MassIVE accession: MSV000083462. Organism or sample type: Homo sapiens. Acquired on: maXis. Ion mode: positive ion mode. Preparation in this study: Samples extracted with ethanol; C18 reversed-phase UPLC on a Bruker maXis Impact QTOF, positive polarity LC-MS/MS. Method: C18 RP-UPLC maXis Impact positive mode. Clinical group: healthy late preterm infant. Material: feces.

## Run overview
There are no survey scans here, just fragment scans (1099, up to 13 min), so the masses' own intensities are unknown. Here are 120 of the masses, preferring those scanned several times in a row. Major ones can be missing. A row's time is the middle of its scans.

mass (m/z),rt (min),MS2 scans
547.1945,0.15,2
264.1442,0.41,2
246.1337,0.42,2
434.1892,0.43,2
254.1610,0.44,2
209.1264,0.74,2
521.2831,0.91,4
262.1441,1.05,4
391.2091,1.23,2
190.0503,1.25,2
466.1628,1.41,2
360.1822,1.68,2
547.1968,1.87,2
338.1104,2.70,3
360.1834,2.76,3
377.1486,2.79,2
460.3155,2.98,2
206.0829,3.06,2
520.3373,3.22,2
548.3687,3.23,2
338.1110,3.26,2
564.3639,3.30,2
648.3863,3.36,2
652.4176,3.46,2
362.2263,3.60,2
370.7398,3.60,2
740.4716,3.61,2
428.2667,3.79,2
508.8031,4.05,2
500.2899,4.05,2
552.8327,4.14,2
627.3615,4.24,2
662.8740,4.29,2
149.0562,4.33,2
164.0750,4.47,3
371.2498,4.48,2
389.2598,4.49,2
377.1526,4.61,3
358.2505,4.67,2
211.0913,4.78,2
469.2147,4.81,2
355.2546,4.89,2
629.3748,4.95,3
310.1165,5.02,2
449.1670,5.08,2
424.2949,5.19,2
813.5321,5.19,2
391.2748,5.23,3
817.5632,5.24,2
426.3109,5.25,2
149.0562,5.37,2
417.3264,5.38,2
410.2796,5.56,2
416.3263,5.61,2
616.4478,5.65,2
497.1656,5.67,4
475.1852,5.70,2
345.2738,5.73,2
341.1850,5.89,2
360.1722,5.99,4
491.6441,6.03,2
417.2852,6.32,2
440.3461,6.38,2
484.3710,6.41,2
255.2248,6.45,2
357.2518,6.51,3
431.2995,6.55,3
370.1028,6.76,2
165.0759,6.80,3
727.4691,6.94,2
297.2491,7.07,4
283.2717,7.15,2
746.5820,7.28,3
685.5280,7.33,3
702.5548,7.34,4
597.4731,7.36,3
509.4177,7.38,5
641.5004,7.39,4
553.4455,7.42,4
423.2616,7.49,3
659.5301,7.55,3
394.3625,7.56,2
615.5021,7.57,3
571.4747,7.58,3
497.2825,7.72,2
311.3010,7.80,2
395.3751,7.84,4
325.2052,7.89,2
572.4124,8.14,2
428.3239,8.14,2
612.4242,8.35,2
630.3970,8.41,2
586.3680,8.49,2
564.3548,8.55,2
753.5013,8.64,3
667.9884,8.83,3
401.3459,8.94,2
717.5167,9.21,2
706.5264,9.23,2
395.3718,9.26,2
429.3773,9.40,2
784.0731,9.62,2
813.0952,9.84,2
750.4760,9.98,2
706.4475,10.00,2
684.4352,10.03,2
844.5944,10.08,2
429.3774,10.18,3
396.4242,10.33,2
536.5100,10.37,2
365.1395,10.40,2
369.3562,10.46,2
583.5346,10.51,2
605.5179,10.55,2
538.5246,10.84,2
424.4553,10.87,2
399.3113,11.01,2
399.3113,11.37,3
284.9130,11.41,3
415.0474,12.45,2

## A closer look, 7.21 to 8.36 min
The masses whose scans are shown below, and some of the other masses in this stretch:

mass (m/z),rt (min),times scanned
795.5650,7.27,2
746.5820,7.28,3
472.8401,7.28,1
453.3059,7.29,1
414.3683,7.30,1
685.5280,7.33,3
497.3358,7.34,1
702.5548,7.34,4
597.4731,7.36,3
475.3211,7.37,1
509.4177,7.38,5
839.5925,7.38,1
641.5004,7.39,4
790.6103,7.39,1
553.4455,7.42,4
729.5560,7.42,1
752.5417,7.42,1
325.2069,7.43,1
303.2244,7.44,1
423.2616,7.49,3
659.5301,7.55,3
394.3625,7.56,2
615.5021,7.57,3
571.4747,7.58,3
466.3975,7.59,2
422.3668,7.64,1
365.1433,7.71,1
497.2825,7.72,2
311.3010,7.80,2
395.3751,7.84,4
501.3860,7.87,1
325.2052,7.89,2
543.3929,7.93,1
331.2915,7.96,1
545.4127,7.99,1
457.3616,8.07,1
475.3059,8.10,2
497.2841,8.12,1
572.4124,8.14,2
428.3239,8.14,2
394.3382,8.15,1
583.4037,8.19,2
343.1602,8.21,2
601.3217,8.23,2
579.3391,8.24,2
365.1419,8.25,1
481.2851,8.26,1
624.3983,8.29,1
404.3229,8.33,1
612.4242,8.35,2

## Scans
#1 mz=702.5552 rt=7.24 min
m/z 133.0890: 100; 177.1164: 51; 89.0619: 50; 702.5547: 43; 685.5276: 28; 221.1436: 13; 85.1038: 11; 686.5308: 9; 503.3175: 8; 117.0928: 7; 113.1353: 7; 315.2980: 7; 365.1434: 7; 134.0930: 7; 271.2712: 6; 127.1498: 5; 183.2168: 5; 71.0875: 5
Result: Precursor loses NH3 to 685.5276. Tentative formulas, best first: C39H76NO9+ 0.62. Under C39H76NO9+: assigned product ions: 685.5276 C39H73O9+, 127.1498 C9H19+, 117.0928 C6H13O2+, 71.0875 C5H11+. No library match.

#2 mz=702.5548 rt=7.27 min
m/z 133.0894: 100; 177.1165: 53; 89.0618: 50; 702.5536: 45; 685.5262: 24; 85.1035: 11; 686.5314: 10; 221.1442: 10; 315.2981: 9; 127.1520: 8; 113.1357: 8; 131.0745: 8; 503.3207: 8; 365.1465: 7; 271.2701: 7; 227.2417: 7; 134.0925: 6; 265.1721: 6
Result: Precursor loses NH3 to 685.5262. Low-mass fragments fit 89.0618 C4H9O2+. No formula scored well. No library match.

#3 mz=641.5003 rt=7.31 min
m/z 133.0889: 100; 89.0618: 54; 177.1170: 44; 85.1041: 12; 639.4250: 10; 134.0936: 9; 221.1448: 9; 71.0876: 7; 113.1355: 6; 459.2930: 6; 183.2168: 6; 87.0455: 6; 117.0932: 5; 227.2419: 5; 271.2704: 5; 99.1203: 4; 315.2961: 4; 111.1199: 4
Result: Low-mass fragments fit 89.0618 C4H9O2+, 87.0455 C4H7O2+, 71.0876 C5H11+. No formula scored well. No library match.

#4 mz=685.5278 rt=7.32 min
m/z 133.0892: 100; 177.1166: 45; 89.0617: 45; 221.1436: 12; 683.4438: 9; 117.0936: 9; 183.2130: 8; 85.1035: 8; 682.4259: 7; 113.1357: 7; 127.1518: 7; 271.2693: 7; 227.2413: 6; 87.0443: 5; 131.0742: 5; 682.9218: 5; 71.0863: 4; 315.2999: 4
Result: Low-mass fragments fit 117.0936 C6H13O2+, 89.0617 C4H9O2+, 85.1035 C6H13+. No formula scored well. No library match.

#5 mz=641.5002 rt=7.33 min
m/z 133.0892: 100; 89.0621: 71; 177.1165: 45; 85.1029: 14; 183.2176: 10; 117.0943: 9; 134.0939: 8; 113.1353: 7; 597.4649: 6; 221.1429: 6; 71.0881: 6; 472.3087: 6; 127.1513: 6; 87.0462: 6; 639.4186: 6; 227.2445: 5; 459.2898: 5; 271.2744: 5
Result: Low-mass fragments fit 89.0621 C4H9O2+, 87.0462 C4H7O2+, 85.1029 C6H13+. No formula scored well. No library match.

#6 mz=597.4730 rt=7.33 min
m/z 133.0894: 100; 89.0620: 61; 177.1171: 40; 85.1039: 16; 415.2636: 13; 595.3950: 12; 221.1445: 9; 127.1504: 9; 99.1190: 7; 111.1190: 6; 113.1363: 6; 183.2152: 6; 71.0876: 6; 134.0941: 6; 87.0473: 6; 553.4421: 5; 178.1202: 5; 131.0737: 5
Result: Low-mass fragments fit 127.1504 C9H19+, 111.1190 C8H15+, 99.1190 C7H15+, 89.0620 C4H9O2+, 71.0876 C5H11+. No formula scored well. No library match.

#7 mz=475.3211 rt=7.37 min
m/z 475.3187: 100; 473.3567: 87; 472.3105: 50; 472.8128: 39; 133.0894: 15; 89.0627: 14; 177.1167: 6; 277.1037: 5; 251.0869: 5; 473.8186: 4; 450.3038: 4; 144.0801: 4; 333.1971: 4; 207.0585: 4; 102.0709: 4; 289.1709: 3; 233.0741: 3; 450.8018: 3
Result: Ion formula probably C27H43N2O5+. This spectrum alone may not be enough to confirm it.

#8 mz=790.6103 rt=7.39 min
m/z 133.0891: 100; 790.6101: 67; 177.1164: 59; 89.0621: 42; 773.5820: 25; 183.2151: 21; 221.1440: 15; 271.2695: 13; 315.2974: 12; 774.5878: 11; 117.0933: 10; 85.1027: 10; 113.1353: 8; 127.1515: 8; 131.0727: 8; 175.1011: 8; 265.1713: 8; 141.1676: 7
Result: Precursor loses NH3 to 773.5820. Low-mass fragments fit 117.0933 C6H13O2+, 85.1027 C6H13+. No formula scored well. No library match.

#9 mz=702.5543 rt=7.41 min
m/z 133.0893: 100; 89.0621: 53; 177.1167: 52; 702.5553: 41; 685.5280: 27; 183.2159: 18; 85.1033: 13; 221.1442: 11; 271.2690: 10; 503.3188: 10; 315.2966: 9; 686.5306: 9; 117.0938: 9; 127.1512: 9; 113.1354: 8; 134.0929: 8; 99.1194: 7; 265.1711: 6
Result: Precursor loses NH3 to 685.5280. Low-mass fragments fit 85.1033 C6H13+. No formula scored well. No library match.

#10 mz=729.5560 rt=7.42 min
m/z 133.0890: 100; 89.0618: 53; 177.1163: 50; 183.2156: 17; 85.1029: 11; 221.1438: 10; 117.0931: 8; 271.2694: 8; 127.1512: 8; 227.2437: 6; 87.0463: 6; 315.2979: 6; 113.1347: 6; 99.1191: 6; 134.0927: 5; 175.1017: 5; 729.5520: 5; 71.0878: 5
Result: Low-mass fragments fit 117.0931 C6H13O2+, 113.1347 C8H17+, 99.1191 C7H15+, 89.0618 C4H9O2+, 87.0463 C4H7O2+, 85.1029 C6H13+. No formula scored well. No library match.

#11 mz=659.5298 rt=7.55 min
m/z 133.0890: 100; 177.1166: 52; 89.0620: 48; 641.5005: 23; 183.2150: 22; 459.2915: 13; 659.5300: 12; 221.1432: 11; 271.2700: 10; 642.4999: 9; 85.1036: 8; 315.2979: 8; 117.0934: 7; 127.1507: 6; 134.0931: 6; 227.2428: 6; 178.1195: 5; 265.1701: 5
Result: Ion formula probably C39H72NaO6+. This spectrum alone may not be enough to confirm it. Much of the strong signal is not assigned to this ion.

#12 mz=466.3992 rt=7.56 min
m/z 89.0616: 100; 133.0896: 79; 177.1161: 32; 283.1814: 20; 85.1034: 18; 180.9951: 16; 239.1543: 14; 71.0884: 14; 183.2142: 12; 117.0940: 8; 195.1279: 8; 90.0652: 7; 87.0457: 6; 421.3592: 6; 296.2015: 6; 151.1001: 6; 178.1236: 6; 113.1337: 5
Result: Low-mass fragments fit 113.1337 C8H17+, 89.0616 C4H9O2+, 87.0457 C4H7O2+, 85.1034 C6H13+. No formula scored well. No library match.

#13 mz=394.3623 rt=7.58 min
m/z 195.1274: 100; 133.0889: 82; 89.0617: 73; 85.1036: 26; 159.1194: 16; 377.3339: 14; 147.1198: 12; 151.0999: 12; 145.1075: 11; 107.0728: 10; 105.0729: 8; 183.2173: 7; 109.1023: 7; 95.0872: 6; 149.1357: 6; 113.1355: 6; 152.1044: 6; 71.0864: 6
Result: Precursor loses NH3 to 377.3339. Low-mass fragments fit 109.1023 C8H13+, 95.0872 C7H11+, 89.0617 C4H9O2+, 71.0864 C5H11+. No formula scored well. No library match.

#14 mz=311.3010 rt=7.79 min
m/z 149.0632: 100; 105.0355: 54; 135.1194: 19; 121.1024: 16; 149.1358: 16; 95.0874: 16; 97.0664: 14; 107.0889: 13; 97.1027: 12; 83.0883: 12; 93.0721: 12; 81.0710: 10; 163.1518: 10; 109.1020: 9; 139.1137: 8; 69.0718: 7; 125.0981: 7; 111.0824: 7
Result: Low-mass fragments fit 97.1027 C7H13+, 95.0874 C7H11+, 93.0721 C7H9+, 81.0710 C6H9+, 69.0718 C5H9+. No formula scored well. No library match.

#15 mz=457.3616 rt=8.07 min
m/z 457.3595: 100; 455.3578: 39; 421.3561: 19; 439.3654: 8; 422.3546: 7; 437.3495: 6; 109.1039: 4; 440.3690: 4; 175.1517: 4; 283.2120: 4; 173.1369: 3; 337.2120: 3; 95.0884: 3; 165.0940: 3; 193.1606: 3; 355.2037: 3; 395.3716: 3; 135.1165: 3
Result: No formula scored well. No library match.

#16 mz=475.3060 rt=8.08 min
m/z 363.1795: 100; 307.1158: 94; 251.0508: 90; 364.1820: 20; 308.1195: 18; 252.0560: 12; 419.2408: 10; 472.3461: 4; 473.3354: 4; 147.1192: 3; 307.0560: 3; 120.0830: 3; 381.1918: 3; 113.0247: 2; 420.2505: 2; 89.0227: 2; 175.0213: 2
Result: C28H44O4P+; most likely C28H43O4P as [M+H]+. No structure assigned. Much of the strong signal is not assigned to this ion.

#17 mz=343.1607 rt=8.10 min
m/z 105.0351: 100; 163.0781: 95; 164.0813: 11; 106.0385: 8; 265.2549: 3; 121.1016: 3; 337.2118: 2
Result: Tentatively Di(propylene glycol) dibenzoate, CC(COCC(C)OC(=O)c1ccccc1)OC(=O)c1ccccc1 (C20H22O5, [M+H]+). Likely class: Benzene and substituted derivatives.
Annotated peaks: 163.0781 C10H11O2+; 105.0351 C7H5O+
Ranked candidates for C20H22O5 [M+H]+: 61% Di(propylene glycol) dibenzoate, CC(COCC(C)OC(=O)c1ccccc1)OC(=O)c1ccccc1; 11% 2-(2-benzoyloxypropoxy)propyl benzoate, CC(COC(=O)c1ccccc1)OCC(C)OC(=O)c1ccccc1; 10% 3-(3-benzoyloxypropoxy)propyl benzoate, O=C(OCCCOCCCOC(=O)c1ccccc1)c1ccccc1; 9% 2-(1-benzoyloxypropan-2-yloxy)propyl benzoate, CC(COC(=O)c1ccccc1)OC(C)COC(=O)c1ccccc1; 9% something else

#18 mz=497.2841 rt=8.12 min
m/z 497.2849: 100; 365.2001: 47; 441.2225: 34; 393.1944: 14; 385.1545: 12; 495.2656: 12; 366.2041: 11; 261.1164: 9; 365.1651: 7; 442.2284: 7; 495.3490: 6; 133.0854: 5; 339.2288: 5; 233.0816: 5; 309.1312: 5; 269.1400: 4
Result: Comes out with scan 16, and the two masses fit one molecule, C28H43O4P, as [M+H]+ there and [M+Na]+ here. From this scan alone: C24H41N4O5S+; most likely C24H40N4O5S as [M+H]+. No structure assigned. A better scan would help confirm this.
Annotated peaks: 497.2849 C24H41N4O5S+ (precursor); 441.2225 C20H33N4O5S+ (loss of C4H8); 393.1944 C19H29N4O3S+; 385.1545 C16H25N4O5S+; 365.1651 C17H25N4O3S+; 339.2288 C18H31N2O4+; 309.1312 C15H21N2O3S+
Ranked candidates for C24H40N4O5S [M+H]+: 35% Cc1c(C)c(S(=O)(=O)NC(N)=NCCCC(N)C(=O)OC(C)(C)C)c(C)c2c1OC(C)(C)CC2; 4% Cc1c(C)c(S(=O)(=O)NC(N)=NCCCCNC(=O)OC(C)(C)C)c(C)c2c1OC(C)(C)CC2; 61% something else

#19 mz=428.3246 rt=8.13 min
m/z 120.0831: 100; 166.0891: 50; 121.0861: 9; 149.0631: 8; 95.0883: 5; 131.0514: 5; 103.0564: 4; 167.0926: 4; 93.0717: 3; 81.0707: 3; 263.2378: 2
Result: A weak lead: FA 18:2 amide of phenylalanine, C27H41NO3, [M+H]+.
Annotated peaks: 166.0891 C9H12NO2+; 131.0514 C9H7O+; 120.0831 C8H10N+

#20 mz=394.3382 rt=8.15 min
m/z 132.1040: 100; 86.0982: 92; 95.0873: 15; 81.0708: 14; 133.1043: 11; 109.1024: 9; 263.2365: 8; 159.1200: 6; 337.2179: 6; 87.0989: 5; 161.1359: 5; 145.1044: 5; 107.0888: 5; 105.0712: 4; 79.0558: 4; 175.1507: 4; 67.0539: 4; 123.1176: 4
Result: A weak lead: FA 18:2 amide of leucine, C24H43NO3, [M+H]+.
Annotated peaks: 263.2365 C18H31O+; 132.1040 C6H14NO2+; 109.1024 C8H13+; 105.0712 C8H9+; 95.0873 C7H11+; 86.0982 C5H12N+; 81.0708 C6H9+; 79.0558 C6H7+

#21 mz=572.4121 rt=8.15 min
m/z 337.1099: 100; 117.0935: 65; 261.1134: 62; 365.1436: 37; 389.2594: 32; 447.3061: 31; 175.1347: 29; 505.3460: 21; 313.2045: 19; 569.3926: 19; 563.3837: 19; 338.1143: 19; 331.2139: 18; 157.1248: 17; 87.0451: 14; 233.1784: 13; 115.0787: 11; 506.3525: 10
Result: Low-mass fragments fit 157.1248 C9H17O2+, 117.0935 C6H13O2+, 87.0451 C4H7O2+. No formula scored well. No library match.

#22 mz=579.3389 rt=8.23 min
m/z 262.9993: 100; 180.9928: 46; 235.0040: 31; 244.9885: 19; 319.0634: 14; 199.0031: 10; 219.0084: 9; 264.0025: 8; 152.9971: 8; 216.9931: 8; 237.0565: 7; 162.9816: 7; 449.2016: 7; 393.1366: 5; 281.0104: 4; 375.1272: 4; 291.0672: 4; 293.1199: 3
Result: Ion formula probably C28H52O10P+. A better scan would help confirm this.

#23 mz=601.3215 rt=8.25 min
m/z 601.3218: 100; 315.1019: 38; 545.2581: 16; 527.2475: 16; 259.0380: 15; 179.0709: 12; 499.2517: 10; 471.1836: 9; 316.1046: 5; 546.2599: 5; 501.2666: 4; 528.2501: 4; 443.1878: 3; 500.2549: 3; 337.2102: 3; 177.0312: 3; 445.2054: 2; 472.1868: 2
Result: C28H51NaO10P+; most likely C28H51O10P as [M+Na]+. No structure assigned. A better scan would help confirm this.
Annotated peaks: 601.3218 C28H51NaO10P+ (precursor); 545.2581 C24H43NaO10P+ (loss of C4H8); 527.2475 C24H41NaO9P+ (loss of C4H10O); 471.1836 C20H33NaO9P+

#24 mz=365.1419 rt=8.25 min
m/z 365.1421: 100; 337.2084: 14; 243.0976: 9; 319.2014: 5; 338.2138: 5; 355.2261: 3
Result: Ion formula probably C20H22NaO5+. A better scan would help confirm this.

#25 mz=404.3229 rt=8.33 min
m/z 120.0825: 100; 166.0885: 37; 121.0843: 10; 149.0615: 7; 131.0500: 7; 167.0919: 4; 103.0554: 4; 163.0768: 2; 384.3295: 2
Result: [M+H]+ of C25H41NO3; probably Phe-C16:0, CCCCCCCCCCCCCCCC(=O)NC(Cc1ccccc1)C(=O)O or a near isomer.
Annotated peaks: 166.0885 C9H12NO2+; 149.0615 C9H9O2+; 131.0500 C9H7O+; 120.0825 C8H10N+

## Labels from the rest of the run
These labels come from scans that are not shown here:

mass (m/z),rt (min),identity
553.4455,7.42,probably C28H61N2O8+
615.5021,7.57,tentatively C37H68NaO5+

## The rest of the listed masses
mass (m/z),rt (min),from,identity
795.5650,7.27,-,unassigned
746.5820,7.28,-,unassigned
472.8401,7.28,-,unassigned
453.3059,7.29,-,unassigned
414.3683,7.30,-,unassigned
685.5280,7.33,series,"likely an ethoxylated polymer, in a series 44.026 Da apart in neutral mass"
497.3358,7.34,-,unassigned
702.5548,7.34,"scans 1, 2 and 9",unassigned
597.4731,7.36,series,"likely an ethoxylated polymer, in a series 44.026 Da apart in neutral mass"
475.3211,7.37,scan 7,tentatively C27H43N2O5+
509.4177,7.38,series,"likely an ethoxylated polymer, in a series 44.026 Da apart in neutral mass"
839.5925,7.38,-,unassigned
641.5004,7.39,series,"likely an ethoxylated polymer, in a series 44.026 Da apart in neutral mass"
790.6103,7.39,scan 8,unassigned
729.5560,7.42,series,"likely an ethoxylated polymer, in a series 44.026 Da apart in neutral mass"
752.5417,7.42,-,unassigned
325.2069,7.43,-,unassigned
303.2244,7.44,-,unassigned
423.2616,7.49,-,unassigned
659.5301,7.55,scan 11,tentatively C39H72NaO6+ (the spectrum may be mixed)
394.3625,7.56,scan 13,unassigned
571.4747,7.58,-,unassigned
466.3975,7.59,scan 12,unassigned
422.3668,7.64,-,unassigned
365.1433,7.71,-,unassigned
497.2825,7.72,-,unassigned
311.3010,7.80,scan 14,unassigned
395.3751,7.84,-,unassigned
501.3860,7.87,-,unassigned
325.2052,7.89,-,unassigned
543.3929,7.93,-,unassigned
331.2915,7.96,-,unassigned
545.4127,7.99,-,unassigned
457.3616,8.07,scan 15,unassigned
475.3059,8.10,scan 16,probably C28H43O4P [M+H]+ (the spectrum may be mixed)
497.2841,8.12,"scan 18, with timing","probably C24H40N4O5S [M+H]+, though it may just be [M+Na]+ of the molecule that gives 475.3059 (C28H43O4P)"
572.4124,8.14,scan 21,unassigned
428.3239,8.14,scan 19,"tentatively FA 18:2 amide of phenylalanine, C27H41NO3 [M+H]+"
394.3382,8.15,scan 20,"tentatively FA 18:2 amide of leucine, C24H43NO3 [M+H]+"
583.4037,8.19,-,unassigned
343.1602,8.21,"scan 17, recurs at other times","tentatively Di(propylene glycol) dibenzoate, C20H22O5 [M+H]+, usually a lab contaminant (perhaps background, or a peak's tail)"
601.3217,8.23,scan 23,probably C28H51O10P [M+Na]+
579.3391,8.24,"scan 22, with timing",probably [M+H]+ of the molecule that gives 601.3217 (C28H51O10P)
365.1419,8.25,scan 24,tentatively C20H22NaO5+
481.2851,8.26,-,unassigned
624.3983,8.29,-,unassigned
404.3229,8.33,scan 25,"likely Phe-C16:0 or an isomer, C25H41NO3 [M+H]+"
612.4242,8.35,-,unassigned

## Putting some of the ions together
- At 8.23 min, 2 masses probably come from one molecule, C28H51O10P: 601.3217 [M+Na]+ and 579.3391 [M+H]+.